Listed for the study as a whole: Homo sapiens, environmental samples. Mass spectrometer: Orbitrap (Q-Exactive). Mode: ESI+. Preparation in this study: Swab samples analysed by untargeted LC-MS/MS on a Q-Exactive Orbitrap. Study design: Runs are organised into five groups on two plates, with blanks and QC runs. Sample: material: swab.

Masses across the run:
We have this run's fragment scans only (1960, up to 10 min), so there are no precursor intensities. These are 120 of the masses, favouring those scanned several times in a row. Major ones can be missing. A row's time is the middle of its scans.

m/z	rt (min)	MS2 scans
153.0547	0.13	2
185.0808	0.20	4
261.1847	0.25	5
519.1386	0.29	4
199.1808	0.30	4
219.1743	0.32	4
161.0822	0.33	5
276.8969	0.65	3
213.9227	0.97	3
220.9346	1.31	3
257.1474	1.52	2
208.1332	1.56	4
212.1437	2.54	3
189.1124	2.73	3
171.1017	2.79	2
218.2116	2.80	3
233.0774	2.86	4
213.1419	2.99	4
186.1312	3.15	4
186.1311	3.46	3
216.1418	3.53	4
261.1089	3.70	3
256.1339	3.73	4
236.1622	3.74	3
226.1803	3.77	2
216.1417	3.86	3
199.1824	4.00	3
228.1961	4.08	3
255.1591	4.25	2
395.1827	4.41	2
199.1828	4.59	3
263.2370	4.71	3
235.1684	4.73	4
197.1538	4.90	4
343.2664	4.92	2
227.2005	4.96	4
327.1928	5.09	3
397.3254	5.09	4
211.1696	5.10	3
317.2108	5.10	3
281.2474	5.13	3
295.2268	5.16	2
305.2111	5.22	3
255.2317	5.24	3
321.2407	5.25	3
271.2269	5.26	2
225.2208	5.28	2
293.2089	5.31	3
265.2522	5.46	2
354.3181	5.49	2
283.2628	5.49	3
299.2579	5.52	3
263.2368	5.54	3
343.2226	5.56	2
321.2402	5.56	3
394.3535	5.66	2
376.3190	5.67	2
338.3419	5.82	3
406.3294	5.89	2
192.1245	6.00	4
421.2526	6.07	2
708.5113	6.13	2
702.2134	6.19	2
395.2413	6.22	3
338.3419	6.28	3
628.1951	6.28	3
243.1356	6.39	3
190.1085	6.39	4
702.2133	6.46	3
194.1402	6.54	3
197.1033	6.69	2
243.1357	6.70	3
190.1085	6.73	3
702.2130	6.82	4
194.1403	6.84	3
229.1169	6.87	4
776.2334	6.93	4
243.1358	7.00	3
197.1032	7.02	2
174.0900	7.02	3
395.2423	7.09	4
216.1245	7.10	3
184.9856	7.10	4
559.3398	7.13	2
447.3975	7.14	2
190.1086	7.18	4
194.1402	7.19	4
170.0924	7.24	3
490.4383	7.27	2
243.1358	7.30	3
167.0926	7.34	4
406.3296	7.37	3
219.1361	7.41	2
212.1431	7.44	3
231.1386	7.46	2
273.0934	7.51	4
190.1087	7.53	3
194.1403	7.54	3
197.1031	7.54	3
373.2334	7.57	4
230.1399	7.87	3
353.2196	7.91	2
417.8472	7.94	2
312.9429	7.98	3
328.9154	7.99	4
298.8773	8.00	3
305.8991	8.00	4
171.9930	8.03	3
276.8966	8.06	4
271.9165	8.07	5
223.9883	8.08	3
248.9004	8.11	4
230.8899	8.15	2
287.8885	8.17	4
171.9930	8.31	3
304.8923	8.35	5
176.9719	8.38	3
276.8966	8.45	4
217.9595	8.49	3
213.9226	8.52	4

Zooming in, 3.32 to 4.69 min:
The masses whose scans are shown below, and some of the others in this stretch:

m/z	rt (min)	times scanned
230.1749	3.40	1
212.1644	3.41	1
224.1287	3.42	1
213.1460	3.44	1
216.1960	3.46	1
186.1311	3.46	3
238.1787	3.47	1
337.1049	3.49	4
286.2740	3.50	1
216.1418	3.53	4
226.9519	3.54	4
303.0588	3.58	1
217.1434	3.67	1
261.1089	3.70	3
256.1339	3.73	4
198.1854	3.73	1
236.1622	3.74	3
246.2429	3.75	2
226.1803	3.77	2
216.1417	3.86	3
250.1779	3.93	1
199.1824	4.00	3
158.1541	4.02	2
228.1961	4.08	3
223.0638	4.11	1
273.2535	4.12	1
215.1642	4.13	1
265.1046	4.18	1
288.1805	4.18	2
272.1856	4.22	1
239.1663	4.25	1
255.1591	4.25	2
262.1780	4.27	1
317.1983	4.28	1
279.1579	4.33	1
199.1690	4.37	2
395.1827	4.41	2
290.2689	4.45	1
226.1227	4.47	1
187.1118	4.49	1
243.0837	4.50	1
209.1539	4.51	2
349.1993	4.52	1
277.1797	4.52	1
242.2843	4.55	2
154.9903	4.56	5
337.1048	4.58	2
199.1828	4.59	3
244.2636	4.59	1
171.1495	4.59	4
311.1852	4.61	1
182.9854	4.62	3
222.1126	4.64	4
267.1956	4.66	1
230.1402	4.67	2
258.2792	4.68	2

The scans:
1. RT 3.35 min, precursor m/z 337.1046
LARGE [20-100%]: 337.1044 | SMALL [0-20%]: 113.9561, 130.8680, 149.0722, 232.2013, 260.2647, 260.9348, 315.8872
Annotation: Ion formula probably C18H18NaO5+. This scan alone may not settle the call.

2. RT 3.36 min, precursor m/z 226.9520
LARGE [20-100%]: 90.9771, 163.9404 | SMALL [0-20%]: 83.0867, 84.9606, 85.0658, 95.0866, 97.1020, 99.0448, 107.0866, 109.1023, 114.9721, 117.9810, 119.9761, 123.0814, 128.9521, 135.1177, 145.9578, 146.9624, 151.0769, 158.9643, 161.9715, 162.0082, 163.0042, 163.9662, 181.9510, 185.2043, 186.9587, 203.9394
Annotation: Likely salt cluster ion.

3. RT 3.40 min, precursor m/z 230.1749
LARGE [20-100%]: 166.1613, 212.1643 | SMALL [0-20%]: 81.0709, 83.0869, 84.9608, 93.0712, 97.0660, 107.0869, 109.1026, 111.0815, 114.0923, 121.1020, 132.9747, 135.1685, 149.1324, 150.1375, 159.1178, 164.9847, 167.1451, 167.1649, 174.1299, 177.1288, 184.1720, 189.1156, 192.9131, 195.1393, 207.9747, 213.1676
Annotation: The ion is C12H24NO3+. This scan alone may not settle the call.
Peaks: m/z 212.1643 C12H22NO2+ loss of H2O | m/z 149.1324 C11H17+ | m/z 81.0709 C6H9+

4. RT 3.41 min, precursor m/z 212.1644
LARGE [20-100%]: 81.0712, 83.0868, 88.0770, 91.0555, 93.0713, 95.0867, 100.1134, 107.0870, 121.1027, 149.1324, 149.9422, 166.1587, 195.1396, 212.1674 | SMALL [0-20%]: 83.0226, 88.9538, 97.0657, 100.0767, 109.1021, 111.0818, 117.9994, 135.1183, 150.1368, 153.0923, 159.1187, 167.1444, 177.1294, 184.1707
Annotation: Neutral losses: CO to 184.1707, CH3NO to 167.1444, CH2O2 to 166.1587, C3H9N to 153.0923. Low-mass fragments fit 149.1324 C11H17+, 109.1021 C8H13+. No formula scored well. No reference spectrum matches.

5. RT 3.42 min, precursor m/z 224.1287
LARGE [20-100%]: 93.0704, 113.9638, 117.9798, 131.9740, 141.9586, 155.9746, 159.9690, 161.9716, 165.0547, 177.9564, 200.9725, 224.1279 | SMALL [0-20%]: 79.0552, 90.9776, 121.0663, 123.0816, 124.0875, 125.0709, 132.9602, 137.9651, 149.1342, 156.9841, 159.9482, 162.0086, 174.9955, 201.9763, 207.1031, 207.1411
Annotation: Ion formula probably C12H18NO3+. The call may need more than this one scan. Much of the strong signal is not assigned to this ion.

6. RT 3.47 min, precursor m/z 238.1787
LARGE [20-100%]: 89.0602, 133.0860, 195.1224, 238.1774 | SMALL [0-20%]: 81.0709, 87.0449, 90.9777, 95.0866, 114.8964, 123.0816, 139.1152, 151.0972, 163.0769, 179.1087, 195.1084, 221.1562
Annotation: Ion formula probably C12H25NNaO2+. This ion alone may not settle the call.
Peaks: m/z 238.1774 C12H25NNaO2+ (precursor) | m/z 123.0816 C8H11O+ | m/z 95.0866 C7H11+ | m/z 87.0449 C4H7O2+ | m/z 81.0709 C6H9+

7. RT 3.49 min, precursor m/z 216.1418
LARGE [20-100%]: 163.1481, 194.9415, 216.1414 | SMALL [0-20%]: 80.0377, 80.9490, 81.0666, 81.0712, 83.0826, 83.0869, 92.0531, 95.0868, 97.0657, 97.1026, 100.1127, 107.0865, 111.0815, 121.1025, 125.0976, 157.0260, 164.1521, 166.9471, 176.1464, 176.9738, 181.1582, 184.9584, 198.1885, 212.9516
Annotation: Low-mass fragments fit 100.1127 C6H14N+. No formula scored well. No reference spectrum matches.

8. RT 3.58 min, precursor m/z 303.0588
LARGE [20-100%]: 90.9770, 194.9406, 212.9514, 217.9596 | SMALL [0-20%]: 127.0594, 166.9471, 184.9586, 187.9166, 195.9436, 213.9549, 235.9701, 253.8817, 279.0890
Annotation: Likely inorganic or metal-containing ion.

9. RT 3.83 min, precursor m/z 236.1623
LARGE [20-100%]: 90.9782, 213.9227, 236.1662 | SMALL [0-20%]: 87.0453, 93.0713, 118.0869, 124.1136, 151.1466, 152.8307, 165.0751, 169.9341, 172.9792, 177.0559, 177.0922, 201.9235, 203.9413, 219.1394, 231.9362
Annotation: Likely inorganic or metal-containing ion.

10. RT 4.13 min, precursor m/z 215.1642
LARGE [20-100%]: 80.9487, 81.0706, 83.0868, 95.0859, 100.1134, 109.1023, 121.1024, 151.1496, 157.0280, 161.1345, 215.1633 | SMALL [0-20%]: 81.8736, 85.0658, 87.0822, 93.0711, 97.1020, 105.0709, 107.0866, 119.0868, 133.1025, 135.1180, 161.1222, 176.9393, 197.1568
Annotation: C12H23O3+; most likely C12H22O3 as [M+H]+. No structure assigned. This scan alone may not settle the call.
Peaks: m/z 215.1633 C12H23O3+ (precursor) | m/z 135.1180 C10H15+ | m/z 133.1025 C10H13+ | m/z 121.1024 C9H13+ | m/z 119.0868 C9H11+ | m/z 109.1023 C8H13+ | m/z 107.0866 C8H11+ | m/z 105.0709 C8H9+ | m/z 97.1020 C7H13+ | m/z 95.0859 C7H11+ | m/z 85.0658 C5H9O+ | m/z 81.0706 C6H9+

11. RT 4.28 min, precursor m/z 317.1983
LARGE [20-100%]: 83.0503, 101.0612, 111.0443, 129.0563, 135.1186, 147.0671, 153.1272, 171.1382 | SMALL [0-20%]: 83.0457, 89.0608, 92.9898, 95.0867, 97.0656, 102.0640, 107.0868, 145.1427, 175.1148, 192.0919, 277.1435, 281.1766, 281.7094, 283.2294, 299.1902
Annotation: Low-mass fragments fit 171.1382 C10H19O2+, 147.0671 C7H7N4+, 111.0443 C6H7O2+, 97.0656 C6H9O+. No formula scored well. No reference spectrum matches.

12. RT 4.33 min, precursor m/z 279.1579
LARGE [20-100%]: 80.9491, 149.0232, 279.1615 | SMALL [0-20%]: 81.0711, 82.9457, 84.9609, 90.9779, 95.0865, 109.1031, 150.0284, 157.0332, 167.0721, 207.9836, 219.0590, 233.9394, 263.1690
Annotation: No formula scored well. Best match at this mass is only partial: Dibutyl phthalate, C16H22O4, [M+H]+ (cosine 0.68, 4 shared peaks).

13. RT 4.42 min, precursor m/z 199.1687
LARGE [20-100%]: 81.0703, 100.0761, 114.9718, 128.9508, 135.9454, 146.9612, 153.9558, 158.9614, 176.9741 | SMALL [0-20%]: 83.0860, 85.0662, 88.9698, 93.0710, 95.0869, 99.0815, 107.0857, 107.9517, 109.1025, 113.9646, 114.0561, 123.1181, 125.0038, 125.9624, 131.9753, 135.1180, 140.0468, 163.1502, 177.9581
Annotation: Ion formula probably C12H23O2+. Much of the strong signal is not assigned to this ion.

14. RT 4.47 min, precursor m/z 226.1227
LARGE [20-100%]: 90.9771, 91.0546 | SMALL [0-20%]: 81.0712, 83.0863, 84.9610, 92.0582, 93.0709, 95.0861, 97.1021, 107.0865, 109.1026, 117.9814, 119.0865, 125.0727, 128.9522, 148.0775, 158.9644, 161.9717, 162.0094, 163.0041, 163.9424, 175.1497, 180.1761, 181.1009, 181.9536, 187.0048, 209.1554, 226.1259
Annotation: Ion formula probably C15H16NO+. Much of the strong signal is not assigned to this ion.

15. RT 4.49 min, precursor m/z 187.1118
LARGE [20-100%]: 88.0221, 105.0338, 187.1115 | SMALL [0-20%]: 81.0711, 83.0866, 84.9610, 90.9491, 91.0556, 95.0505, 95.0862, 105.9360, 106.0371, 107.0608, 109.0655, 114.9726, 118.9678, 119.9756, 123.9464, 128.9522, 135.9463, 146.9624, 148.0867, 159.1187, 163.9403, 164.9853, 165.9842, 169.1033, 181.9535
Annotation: C13H15O+; most likely C13H14O as [M+H]+. No structure assigned.

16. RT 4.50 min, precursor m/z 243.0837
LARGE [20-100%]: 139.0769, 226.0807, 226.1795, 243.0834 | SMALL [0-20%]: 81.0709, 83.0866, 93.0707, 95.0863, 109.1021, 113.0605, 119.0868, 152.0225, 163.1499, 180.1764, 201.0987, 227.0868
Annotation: Low-mass fragments fit 113.0605 C6H9O2+. No formula scored well. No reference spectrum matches.

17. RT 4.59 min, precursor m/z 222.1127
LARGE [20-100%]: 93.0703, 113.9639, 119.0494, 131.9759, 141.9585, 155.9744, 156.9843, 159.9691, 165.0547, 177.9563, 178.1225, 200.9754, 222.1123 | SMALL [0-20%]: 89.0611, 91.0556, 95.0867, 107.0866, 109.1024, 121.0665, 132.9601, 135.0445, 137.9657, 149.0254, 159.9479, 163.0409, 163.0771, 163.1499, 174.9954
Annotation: The ion is C12H16NO3+. This scan alone may not settle the call. Much of the strong signal is not assigned to this ion.

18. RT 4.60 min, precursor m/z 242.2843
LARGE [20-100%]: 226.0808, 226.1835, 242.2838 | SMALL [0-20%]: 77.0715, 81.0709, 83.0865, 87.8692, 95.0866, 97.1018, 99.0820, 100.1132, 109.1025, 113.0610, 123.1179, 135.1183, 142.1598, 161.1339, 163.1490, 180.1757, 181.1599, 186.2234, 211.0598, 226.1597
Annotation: Ion formula probably C16H36N+.

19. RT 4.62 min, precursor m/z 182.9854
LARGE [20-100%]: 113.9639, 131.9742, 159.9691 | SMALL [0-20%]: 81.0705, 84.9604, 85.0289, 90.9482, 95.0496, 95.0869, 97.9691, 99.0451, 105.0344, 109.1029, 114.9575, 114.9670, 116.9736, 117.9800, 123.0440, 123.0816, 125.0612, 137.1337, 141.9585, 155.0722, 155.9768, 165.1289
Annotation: Likely inorganic or metal-containing ion.

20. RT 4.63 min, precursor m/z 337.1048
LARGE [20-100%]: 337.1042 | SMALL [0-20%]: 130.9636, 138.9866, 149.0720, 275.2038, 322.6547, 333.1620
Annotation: The ion is C18H18NaO5+. This ion alone may not settle the call.

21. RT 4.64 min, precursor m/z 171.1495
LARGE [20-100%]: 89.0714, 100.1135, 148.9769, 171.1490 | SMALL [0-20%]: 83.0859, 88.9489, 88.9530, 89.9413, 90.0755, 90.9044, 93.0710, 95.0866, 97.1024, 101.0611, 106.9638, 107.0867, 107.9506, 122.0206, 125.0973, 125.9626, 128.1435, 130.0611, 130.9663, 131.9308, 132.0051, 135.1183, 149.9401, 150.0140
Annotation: C9H19N2O+; most likely C9H18N2O as [M+H]+. No structure assigned.

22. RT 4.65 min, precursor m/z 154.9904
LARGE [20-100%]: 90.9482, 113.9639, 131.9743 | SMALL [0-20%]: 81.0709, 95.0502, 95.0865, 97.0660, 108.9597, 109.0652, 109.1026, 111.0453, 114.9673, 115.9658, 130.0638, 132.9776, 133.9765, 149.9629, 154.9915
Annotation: Likely inorganic or metal-containing ion.

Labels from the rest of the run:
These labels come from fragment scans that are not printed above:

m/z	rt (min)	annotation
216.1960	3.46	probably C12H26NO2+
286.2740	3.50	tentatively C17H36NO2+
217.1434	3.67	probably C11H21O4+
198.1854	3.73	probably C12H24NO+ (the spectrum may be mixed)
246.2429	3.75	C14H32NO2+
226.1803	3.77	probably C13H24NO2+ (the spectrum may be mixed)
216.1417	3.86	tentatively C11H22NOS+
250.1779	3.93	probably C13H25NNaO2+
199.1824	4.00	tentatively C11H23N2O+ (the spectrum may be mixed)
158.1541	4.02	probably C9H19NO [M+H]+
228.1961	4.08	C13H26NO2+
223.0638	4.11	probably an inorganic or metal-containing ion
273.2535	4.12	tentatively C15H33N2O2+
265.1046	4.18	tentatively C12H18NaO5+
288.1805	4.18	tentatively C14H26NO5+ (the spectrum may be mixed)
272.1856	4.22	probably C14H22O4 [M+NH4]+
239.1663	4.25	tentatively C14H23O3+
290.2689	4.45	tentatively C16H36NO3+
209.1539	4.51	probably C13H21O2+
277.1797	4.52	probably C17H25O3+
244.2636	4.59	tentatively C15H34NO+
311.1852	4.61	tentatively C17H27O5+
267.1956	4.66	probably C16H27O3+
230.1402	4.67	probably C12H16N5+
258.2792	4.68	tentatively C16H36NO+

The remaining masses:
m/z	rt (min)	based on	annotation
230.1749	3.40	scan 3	probably C12H24NO3+
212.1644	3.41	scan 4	unknown
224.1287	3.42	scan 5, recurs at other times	tentatively C12H18NO3+ (the spectrum may be mixed) (perhaps background, or a peak's tail)
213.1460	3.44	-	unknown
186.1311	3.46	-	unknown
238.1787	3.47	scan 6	tentatively C12H25NNaO2+
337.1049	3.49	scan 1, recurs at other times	tentatively C18H18NaO5+ (perhaps background, or a peak's tail)
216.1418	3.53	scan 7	unknown
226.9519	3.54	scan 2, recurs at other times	probably a salt cluster ion (perhaps background, or a peak's tail)
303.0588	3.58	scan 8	probably an inorganic or metal-containing ion
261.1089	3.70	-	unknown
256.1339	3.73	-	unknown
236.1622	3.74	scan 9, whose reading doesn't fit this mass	unknown
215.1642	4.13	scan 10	probably C12H22O3 [M+H]+
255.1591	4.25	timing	probably [M+H]+ of the molecule that gives 272.1856 (C14H22O4)
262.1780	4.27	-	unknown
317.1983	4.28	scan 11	unknown
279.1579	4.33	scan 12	unknown
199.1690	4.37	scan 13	tentatively C12H23O2+ (the spectrum may be mixed)
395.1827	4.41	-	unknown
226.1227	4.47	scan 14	tentatively C15H16NO+ (the spectrum may be mixed)
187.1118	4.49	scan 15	probably C13H14O [M+H]+
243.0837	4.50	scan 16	unknown
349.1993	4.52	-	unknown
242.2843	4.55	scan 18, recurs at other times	tentatively C16H36N+ (perhaps background, or a peak's tail)
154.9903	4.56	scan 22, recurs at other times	probably an inorganic or metal-containing ion (perhaps background, or a peak's tail)
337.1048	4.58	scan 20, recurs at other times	probably C18H18NaO5+ (perhaps background, or a peak's tail)
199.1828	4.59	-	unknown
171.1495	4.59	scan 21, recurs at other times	probably C9H18N2O [M+H]+ (perhaps background, or a peak's tail)
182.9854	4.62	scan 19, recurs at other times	probably an inorganic or metal-containing ion (perhaps background, or a peak's tail)
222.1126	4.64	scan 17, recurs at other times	probably C12H16NO3+ (the spectrum may be mixed) (perhaps background, or a peak's tail)

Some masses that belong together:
- At 4.22 min, 2 masses probably come from one molecule, C14H22O4: 272.1856 [M+NH4]+ and 255.1591 [M+H]+.